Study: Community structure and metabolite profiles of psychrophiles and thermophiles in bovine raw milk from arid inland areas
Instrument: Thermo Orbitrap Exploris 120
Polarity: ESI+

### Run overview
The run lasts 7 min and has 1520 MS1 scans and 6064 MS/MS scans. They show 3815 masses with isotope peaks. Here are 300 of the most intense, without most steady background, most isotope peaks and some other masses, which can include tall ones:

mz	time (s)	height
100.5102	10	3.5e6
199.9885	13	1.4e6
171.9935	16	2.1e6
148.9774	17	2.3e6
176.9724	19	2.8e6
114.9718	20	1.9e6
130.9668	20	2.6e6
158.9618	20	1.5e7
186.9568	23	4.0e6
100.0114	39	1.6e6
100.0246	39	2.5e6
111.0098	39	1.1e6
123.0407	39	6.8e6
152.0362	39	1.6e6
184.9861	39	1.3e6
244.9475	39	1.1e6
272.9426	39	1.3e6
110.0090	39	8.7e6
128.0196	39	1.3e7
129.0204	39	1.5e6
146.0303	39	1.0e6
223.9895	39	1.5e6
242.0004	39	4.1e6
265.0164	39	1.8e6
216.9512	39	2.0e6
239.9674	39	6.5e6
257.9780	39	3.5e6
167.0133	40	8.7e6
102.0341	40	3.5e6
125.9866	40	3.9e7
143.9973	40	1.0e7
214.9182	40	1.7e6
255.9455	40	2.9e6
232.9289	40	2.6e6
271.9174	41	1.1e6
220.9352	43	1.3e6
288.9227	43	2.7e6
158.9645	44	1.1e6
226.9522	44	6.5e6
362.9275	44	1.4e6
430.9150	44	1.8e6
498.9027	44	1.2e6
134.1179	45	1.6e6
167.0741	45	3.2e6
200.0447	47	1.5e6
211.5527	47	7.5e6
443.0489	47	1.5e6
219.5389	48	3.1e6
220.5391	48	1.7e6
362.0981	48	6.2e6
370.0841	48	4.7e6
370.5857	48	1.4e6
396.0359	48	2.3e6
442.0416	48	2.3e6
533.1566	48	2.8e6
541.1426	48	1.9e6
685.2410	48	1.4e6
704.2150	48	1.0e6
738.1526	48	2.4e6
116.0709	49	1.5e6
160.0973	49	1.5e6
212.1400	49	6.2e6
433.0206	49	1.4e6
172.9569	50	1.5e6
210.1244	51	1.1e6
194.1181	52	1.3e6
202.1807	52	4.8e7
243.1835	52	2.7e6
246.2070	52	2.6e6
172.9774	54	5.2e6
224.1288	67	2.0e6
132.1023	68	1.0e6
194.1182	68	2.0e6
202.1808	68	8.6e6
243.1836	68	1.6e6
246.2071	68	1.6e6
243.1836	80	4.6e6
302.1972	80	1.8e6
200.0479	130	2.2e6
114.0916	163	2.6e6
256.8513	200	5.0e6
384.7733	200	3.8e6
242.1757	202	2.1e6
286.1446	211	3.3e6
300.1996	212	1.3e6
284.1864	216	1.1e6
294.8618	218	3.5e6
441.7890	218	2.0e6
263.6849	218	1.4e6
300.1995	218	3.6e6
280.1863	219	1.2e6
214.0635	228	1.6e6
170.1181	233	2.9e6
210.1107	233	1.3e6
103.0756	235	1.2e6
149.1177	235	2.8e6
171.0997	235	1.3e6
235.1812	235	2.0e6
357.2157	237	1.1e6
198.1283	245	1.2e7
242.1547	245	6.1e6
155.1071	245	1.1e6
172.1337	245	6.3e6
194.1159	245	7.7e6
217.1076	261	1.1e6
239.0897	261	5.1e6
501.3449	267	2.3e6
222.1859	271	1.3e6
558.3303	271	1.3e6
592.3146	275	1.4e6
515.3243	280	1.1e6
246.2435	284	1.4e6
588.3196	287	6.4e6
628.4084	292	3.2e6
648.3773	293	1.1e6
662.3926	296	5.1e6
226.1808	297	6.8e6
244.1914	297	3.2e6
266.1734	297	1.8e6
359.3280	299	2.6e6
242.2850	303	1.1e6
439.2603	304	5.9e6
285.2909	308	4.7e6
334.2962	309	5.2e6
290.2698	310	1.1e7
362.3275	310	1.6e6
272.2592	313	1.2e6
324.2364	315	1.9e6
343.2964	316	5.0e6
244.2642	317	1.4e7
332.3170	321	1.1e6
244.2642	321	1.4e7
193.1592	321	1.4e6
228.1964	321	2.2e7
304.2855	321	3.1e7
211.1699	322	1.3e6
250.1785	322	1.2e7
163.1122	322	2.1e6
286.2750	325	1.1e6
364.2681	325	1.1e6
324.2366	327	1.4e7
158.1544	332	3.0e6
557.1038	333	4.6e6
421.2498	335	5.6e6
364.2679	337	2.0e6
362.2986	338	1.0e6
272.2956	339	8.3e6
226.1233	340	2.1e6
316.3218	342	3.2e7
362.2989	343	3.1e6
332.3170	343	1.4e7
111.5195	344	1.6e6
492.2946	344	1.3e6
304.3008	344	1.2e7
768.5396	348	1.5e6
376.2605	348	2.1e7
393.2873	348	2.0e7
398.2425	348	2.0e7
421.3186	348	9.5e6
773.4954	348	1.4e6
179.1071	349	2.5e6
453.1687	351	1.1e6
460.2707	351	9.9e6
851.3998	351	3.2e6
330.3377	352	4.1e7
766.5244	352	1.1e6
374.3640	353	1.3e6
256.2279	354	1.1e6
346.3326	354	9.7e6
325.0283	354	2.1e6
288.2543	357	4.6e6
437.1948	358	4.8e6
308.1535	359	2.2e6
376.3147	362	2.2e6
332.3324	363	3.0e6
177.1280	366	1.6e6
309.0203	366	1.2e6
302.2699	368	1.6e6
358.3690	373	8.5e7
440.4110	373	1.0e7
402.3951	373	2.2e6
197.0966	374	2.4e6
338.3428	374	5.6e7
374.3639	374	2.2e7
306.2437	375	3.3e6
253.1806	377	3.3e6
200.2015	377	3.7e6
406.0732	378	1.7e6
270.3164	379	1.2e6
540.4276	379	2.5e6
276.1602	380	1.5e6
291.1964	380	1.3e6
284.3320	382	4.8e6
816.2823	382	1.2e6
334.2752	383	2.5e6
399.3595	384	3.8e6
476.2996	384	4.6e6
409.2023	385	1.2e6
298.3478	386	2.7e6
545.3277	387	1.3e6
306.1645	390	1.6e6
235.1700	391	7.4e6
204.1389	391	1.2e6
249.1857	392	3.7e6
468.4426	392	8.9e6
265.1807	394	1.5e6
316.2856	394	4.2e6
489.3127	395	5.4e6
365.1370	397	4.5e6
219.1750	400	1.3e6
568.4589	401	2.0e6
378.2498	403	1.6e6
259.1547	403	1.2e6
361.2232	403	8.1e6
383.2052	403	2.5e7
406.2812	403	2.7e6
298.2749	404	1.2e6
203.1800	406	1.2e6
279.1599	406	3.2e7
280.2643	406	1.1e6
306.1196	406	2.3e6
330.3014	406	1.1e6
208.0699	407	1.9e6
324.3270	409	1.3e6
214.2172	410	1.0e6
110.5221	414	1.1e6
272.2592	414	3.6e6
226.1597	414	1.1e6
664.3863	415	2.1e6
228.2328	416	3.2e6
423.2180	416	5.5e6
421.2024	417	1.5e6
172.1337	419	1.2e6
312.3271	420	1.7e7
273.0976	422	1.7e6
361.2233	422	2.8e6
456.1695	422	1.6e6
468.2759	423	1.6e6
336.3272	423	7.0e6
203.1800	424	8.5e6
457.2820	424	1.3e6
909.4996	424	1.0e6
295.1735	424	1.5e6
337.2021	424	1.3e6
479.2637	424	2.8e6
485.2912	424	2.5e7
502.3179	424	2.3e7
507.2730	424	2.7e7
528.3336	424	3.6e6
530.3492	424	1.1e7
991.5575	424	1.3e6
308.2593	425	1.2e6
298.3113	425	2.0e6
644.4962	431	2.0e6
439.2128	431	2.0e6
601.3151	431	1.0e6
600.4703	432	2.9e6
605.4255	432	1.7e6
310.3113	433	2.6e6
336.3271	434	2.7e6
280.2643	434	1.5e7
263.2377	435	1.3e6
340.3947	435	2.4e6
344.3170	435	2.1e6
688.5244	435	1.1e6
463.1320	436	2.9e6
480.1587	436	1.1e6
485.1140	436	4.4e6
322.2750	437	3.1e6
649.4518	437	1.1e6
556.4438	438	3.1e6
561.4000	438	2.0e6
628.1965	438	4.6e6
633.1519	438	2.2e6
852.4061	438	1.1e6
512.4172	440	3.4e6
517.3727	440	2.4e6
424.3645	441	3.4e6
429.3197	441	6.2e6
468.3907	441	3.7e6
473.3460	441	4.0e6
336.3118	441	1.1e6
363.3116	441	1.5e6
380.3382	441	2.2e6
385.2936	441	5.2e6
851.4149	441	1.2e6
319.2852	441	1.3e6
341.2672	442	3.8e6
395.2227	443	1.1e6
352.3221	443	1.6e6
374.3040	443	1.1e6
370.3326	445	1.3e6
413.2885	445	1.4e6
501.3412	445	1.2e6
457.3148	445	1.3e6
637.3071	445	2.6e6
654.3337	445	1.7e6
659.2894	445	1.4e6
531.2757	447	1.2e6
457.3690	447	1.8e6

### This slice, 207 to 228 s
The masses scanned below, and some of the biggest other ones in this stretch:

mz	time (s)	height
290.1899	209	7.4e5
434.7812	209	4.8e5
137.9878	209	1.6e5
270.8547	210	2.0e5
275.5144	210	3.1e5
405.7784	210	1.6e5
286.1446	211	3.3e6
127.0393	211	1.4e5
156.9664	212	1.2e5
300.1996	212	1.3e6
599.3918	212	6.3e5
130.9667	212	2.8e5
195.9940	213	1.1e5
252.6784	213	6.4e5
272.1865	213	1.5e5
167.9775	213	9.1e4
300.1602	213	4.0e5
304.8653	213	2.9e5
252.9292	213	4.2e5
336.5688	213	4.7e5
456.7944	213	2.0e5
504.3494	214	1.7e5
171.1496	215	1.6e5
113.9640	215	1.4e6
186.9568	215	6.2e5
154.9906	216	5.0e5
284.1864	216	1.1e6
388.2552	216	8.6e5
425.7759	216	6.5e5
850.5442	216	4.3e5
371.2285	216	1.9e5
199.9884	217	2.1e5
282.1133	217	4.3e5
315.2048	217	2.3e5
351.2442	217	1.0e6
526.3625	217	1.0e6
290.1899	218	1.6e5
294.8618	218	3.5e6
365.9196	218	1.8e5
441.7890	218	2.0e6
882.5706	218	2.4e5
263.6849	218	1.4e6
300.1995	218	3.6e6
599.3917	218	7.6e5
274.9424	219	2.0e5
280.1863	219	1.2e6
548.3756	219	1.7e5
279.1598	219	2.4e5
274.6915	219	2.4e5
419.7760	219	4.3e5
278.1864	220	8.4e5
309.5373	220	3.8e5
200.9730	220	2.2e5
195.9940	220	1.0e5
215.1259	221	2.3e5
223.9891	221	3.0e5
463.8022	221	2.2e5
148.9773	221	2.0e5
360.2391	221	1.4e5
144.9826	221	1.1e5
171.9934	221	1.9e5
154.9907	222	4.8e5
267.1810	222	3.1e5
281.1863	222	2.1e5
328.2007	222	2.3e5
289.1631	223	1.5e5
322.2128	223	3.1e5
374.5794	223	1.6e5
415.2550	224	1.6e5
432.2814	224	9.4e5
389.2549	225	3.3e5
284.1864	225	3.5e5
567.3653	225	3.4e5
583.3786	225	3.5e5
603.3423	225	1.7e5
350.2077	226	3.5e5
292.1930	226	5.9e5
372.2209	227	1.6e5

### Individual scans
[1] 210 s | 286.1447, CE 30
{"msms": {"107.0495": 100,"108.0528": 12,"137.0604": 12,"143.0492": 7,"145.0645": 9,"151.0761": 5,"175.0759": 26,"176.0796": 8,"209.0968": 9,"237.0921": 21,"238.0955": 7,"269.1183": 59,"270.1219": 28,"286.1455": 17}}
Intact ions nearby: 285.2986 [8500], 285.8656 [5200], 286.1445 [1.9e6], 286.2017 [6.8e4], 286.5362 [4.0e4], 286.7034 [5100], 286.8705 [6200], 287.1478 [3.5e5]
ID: Putatively Coclaurine (C17H19NO3, [M+H]+): COc1cc2c(cc1O)C(Cc1ccc(O)cc1)NCC2. (Organoheterocyclic compounds > Isoquinolines and derivatives).
Peak assignments:
- 286.1455 = C17H20NO3+ (precursor)
- 269.1183 = C17H17O3+ loss of NH3
- 237.0921 = C16H13O2+
- 209.0968 = C15H13O+ loss of C2H7NO2
- 175.0759 = C11H11O2+ loss of C6H9NO
- 151.0761 = C9H11O2+ loss of C8H9NO
- 145.0645 = C10H9O+ loss of C7H11NO2
- 143.0492 = C10H7O+ loss of C7H13NO2
- 137.0604 = C8H9O2+ loss of C9H11NO
- 107.0495 = C7H7O+ hydroxybenzyl

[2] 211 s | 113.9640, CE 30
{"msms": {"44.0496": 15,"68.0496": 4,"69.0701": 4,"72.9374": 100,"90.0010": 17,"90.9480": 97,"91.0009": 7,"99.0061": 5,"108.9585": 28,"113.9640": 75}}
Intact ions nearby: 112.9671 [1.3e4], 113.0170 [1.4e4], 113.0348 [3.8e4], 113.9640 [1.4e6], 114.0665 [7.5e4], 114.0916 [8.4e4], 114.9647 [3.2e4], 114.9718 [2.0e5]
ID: Probably not a sample metabolite as such: iron adduct ion, FeC2H4NO+.

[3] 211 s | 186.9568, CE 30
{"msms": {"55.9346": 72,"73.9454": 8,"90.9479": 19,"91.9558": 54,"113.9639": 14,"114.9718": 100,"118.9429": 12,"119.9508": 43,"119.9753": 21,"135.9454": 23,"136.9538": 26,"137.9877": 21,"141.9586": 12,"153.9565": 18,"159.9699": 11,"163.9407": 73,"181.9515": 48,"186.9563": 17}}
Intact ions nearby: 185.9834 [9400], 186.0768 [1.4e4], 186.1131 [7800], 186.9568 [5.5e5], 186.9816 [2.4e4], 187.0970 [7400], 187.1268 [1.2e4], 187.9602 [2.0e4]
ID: Reads as inorganic or metal-containing ion.

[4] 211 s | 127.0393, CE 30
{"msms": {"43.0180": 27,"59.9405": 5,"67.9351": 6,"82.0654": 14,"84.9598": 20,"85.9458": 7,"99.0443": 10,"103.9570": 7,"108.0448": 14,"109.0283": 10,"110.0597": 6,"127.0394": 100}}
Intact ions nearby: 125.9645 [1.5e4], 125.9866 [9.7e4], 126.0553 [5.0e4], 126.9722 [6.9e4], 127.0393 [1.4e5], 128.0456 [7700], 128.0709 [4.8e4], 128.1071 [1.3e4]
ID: The ion is C6H7O3+.

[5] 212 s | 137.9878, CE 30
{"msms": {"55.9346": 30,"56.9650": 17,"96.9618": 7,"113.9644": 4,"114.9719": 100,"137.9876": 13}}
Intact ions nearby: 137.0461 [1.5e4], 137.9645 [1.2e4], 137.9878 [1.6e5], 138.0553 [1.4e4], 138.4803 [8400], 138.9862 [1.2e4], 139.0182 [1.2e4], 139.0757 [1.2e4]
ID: Reads as inorganic or metal-containing ion.

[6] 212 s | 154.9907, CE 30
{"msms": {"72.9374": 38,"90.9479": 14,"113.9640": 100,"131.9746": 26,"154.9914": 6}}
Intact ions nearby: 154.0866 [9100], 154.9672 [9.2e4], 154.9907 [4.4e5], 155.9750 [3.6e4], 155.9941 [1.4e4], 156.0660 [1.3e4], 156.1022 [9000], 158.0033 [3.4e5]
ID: Reads as inorganic or metal-containing ion.

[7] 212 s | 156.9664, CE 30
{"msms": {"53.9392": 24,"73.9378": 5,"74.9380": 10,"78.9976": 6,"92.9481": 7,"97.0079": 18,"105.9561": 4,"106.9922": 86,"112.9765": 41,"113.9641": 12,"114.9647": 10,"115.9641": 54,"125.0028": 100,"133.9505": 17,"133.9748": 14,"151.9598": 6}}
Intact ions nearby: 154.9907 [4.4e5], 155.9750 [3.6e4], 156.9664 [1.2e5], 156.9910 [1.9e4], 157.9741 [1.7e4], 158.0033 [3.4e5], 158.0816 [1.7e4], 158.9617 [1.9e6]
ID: Reads as inorganic or metal-containing ion.

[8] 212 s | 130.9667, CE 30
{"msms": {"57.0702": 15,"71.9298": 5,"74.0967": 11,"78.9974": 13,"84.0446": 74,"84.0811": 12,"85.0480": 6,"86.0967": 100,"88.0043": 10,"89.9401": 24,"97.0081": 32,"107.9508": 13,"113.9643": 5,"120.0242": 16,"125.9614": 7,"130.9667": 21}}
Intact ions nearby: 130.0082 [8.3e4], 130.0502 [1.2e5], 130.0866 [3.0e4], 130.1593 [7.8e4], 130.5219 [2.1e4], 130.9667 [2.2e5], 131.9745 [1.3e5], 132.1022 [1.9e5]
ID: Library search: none. No confident formula.

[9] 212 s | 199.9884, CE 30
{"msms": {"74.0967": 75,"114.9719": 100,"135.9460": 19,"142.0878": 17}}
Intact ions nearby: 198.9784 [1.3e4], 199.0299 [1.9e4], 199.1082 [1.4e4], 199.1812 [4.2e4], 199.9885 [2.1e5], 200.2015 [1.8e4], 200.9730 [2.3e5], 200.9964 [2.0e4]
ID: Probably not a sample metabolite as such: iron adduct ion, FeC5H8N2O3+. A better scan would help confirm this.

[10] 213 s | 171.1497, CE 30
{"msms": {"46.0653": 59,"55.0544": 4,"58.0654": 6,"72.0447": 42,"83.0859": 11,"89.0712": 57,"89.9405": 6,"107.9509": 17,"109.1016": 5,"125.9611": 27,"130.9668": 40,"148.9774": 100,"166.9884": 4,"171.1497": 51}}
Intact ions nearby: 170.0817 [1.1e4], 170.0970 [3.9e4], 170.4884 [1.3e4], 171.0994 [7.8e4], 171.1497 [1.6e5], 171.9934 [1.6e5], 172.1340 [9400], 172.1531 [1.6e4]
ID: Best ion formula, uncertain: C9H19N2O+.

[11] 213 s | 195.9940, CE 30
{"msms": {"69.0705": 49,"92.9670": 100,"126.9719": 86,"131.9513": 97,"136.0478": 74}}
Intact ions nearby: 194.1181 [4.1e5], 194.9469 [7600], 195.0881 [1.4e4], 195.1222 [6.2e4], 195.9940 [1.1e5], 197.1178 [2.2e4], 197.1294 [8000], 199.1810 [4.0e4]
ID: Reads as inorganic or metal-containing ion.

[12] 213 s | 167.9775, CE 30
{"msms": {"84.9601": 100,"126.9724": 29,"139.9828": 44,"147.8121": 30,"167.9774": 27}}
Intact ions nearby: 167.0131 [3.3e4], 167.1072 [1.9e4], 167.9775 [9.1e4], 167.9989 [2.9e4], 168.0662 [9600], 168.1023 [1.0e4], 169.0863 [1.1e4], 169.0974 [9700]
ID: Reads as inorganic or metal-containing ion.

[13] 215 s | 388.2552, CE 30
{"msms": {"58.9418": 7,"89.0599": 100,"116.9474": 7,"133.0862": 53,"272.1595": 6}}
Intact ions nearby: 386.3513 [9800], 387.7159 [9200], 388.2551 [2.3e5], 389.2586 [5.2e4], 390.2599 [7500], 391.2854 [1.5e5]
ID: Best structure, with high confidence: Octaethylene glycol, OCCOCCOCCOCCOCCOCCOCCOCCO (C16H34O9, [M+NH4]+).
Possible structures for C16H34O9 [M+NH4]+ (probability):
- Octaethylene glycol, OCCOCCOCCOCCOCCOCCOCCOCCO 90%
- something else 10%
Peak assignments:
- 133.0862 = C6H13O3+ (piece *CCOCCOCCO)
- 89.0599 = C4H9O2+ (piece *CCOCCO)

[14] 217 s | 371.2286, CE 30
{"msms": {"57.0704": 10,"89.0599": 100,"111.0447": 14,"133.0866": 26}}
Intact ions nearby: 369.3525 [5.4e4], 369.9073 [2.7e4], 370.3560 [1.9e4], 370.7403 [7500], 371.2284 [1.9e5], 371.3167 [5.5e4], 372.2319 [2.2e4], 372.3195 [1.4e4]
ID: Comes out with scan 13, and the two masses fit one molecule, C16H34O9, as [M+NH4]+ there and [M+H]+ here. So this ion is probably C16H35O9+.
Peak assignments:
- 133.0866 = C6H13O3+
- 111.0447 = C6H7O2+
- 89.0599 = C4H9O2+
- 57.0704 = C4H9+

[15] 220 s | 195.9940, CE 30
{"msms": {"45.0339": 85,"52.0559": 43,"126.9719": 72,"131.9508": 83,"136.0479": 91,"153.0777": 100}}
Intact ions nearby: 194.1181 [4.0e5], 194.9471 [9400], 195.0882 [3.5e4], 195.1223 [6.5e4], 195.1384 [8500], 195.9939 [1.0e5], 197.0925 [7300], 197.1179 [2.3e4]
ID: Reads as inorganic or metal-containing ion. A better scan would help confirm this.

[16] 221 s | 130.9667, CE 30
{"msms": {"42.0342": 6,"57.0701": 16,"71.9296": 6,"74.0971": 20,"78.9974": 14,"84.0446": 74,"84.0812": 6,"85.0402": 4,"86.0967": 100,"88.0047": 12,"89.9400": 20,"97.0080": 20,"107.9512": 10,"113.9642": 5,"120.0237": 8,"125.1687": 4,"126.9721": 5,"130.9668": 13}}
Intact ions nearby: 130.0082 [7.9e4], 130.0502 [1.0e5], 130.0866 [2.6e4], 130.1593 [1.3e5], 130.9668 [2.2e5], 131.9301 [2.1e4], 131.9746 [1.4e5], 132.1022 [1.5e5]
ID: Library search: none. No confident formula.

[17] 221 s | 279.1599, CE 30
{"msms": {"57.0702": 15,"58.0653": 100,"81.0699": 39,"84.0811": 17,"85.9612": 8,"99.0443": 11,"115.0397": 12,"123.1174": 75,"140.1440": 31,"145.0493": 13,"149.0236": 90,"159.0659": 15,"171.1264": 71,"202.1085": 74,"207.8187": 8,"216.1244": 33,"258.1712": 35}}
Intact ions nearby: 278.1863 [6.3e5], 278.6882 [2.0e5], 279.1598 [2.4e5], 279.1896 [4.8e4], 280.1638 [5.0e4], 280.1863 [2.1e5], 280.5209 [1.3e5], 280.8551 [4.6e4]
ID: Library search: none. No confident formula. Small ions: 159.0659 C7H11O4+, 140.1440 C9H18N+, 123.1174 C9H15+, 115.0397 C5H7O3+, 99.0443 C5H7O2+, 84.0811 C5H10N+, 81.0699 C6H9+, 58.0653 C3H8N+, 57.0702 C4H9+. Possible markers: 84.0811 (lysine or pipecolate immonium). The spectrum may be mixed.

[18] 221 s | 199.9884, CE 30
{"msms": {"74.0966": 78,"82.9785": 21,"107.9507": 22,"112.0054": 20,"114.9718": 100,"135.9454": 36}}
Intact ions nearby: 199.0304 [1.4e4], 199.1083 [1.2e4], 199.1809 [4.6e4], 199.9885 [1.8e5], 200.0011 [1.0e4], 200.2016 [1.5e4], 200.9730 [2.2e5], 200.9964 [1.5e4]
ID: Probably not a sample metabolite as such: iron adduct ion, FeC5H8N2O3+. A better scan would help confirm this.

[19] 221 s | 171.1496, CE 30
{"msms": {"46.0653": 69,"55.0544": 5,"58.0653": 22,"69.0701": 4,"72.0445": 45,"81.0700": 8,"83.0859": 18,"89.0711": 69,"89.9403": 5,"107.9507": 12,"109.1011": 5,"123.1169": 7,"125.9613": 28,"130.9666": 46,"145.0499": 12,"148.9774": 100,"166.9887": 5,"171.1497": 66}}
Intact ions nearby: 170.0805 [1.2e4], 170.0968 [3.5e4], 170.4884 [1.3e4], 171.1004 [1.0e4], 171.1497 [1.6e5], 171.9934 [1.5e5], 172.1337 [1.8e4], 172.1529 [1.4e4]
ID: Best ion formula, uncertain: C9H19N2O+.
Peak assignments:
- 171.1497 = C9H19N2O+ (precursor)
- 109.1011 = C8H13+ loss of CH6N2O
- 89.0711 = C3H9N2O+ loss of C6H10
- 83.0859 = C6H11+ loss of C3H8N2O
- 81.0700 = C6H9+ loss of C3H10N2O
- 72.0445 = C3H6NO+ loss of C6H13N
- 69.0701 = C5H9+ loss of C4H10N2O
- 58.0653 = C3H8N+ loss of C6H11NO
- 55.0544 = C4H7+ loss of C5H12N2O
- 46.0653 = C2H8N+ loss of C7H11NO

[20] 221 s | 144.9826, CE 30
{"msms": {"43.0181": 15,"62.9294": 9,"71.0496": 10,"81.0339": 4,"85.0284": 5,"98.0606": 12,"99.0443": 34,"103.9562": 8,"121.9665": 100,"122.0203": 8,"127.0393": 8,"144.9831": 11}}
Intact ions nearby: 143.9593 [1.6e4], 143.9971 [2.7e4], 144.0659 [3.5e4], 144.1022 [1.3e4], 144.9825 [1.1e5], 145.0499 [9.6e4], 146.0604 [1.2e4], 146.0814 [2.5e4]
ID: Reads as inorganic or metal-containing ion. A better scan would help confirm this.

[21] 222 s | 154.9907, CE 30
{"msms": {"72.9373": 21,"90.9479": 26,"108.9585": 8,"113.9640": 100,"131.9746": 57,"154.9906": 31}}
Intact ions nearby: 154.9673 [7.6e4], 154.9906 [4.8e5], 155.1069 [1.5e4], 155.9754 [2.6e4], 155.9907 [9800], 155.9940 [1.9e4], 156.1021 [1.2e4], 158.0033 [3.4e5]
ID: Reads as inorganic or metal-containing ion.

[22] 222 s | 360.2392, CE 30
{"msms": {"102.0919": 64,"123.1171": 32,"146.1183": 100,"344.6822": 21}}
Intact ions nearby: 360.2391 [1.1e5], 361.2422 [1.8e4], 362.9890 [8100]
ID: Likely formula C18H33NO6 ([M+H]+, ion C18H34NO6+). A better scan would help confirm this.
Peak assignments:
- 146.1183 = C7H16NO2+
- 123.1171 = C9H15+
- 102.0919 = C5H12NO+

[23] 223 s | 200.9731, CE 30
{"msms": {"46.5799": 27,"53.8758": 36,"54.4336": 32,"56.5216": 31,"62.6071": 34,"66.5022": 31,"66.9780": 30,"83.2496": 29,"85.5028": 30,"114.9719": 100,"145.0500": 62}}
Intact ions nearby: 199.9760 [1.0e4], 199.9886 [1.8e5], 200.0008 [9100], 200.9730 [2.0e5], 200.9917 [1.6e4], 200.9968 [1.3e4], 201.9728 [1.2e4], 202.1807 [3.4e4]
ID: Reads as inorganic or metal-containing ion. A better scan would help confirm this.

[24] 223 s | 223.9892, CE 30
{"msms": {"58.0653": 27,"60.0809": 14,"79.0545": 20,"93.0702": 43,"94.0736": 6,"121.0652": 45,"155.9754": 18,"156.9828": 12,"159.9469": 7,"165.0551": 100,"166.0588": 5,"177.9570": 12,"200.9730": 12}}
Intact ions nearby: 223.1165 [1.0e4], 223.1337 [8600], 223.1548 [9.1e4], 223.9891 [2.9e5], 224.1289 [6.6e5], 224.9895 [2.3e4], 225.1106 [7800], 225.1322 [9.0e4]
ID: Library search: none. No confident formula. The spectrum may be mixed.

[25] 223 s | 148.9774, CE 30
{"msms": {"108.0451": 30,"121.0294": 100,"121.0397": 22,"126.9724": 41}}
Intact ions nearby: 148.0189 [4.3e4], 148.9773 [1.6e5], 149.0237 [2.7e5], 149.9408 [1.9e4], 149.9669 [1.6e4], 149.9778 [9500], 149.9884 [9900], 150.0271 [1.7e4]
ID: Probably not a sample metabolite as such: iron adduct ion, FeC3H6N2Na+. A better scan would help confirm this. The spectrum may be mixed.

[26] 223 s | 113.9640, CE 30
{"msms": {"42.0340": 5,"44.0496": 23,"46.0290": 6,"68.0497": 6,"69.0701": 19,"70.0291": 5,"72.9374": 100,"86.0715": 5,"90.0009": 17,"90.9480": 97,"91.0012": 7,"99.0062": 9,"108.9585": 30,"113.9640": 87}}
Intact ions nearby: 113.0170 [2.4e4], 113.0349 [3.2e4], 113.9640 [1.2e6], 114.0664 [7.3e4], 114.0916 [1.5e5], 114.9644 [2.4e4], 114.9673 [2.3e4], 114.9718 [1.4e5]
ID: Probably not a sample metabolite as such: iron adduct ion, FeC2H4NO+.

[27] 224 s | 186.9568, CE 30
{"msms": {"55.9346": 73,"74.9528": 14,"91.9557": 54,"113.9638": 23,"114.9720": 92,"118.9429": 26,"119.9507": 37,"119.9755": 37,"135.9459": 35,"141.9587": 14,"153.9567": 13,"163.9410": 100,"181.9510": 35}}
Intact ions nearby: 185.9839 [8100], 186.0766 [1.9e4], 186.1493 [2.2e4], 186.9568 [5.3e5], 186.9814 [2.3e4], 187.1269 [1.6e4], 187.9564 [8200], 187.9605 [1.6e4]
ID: Reads as inorganic or metal-containing ion.

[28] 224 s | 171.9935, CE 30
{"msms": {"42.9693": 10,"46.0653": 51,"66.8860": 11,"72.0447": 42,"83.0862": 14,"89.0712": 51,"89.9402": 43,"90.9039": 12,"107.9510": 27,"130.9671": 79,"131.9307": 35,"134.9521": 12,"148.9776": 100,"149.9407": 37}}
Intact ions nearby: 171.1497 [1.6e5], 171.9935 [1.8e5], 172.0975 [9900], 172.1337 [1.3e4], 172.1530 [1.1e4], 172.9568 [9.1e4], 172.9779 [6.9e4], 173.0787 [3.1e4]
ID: Reads as inorganic or metal-containing ion.

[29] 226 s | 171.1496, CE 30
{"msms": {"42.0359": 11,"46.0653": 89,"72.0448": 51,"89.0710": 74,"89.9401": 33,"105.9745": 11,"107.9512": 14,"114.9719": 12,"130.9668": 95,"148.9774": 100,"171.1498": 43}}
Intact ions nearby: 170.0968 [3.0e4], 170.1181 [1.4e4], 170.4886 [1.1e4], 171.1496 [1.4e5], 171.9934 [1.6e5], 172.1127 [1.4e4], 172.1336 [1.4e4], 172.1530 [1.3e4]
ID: Best ion formula, uncertain: C9H19N2O+.

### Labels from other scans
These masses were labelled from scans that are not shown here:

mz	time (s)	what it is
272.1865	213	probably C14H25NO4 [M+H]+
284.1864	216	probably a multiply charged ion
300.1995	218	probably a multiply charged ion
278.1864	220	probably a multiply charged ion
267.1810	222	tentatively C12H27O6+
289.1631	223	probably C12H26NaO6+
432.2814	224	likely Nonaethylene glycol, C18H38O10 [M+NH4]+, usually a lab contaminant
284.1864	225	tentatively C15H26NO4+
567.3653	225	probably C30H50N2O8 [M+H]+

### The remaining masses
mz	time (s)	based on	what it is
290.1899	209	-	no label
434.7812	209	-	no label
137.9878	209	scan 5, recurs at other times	probably an inorganic or metal-containing ion (perhaps background, or a peak's tail)
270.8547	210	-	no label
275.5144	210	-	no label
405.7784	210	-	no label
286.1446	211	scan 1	putatively Coclaurine, C17H19NO3 [M+H]+
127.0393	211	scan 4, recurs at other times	probably C6H7O3+ (perhaps background, or a peak's tail)
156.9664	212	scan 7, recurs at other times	probably an inorganic or metal-containing ion (perhaps background, or a peak's tail)
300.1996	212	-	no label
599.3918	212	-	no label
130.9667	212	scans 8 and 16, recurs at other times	no label (perhaps background, or a peak's tail)
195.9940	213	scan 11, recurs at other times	probably an inorganic or metal-containing ion (perhaps background, or a peak's tail)
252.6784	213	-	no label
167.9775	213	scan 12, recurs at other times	probably an inorganic or metal-containing ion (perhaps background, or a peak's tail)
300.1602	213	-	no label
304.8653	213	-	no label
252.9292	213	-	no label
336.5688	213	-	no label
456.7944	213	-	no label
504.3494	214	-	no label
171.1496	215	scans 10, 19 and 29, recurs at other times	tentatively C9H19N2O+ (perhaps background, or a peak's tail)
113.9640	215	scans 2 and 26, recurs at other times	probably an iron adduct ion (perhaps background, or a peak's tail)
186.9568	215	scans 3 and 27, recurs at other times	probably an inorganic or metal-containing ion (perhaps background, or a peak's tail)
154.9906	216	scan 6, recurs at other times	probably an inorganic or metal-containing ion (perhaps background, or a peak's tail)
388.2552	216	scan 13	Octaethylene glycol, C16H34O9 [M+NH4]+, usually a lab contaminant
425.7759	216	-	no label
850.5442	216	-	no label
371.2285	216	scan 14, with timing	probably [M+H]+ of the molecule that gives 388.2552 (Octaethylene glycol), usually a lab contaminant
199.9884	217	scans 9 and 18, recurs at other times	probably an iron adduct ion (perhaps background, or a peak's tail)
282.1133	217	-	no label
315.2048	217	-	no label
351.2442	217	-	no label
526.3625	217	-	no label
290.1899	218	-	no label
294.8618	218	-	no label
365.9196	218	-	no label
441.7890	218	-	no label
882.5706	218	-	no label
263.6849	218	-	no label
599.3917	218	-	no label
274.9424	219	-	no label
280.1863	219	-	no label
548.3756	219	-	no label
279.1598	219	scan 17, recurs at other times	no label (perhaps background, or a peak's tail)
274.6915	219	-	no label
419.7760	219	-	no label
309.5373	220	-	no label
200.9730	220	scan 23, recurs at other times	probably an inorganic or metal-containing ion (perhaps background, or a peak's tail)
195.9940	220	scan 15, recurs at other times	probably an inorganic or metal-containing ion (perhaps background, or a peak's tail)
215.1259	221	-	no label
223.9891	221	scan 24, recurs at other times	no label (perhaps background, or a peak's tail)
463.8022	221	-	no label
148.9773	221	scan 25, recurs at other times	probably an iron adduct ion (perhaps background, or a peak's tail)
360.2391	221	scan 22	probably C18H33NO6 [M+H]+
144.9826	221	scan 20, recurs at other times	probably an inorganic or metal-containing ion (perhaps background, or a peak's tail)
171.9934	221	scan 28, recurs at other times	probably an inorganic or metal-containing ion (perhaps background, or a peak's tail)
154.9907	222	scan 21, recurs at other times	probably an inorganic or metal-containing ion (perhaps background, or a peak's tail)
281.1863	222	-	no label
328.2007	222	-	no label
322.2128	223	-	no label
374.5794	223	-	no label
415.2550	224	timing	probably [M+H]+ of the molecule that gives 432.2814 (likely Nonaethylene glycol), usually a lab contaminant
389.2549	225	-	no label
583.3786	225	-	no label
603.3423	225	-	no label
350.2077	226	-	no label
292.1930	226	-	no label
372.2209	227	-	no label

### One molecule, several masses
- At 216 s, 2 masses probably come from one molecule, Octaethylene glycol (C16H34O9), usually a lab contaminant: 388.2552 [M+NH4]+ and 371.2285 [M+H]+.
- At 224 s, 2 masses probably come from one molecule, likely Nonaethylene glycol (C18H38O10), usually a lab contaminant: 432.2814 [M+NH4]+ and 415.2550 [M+H]+.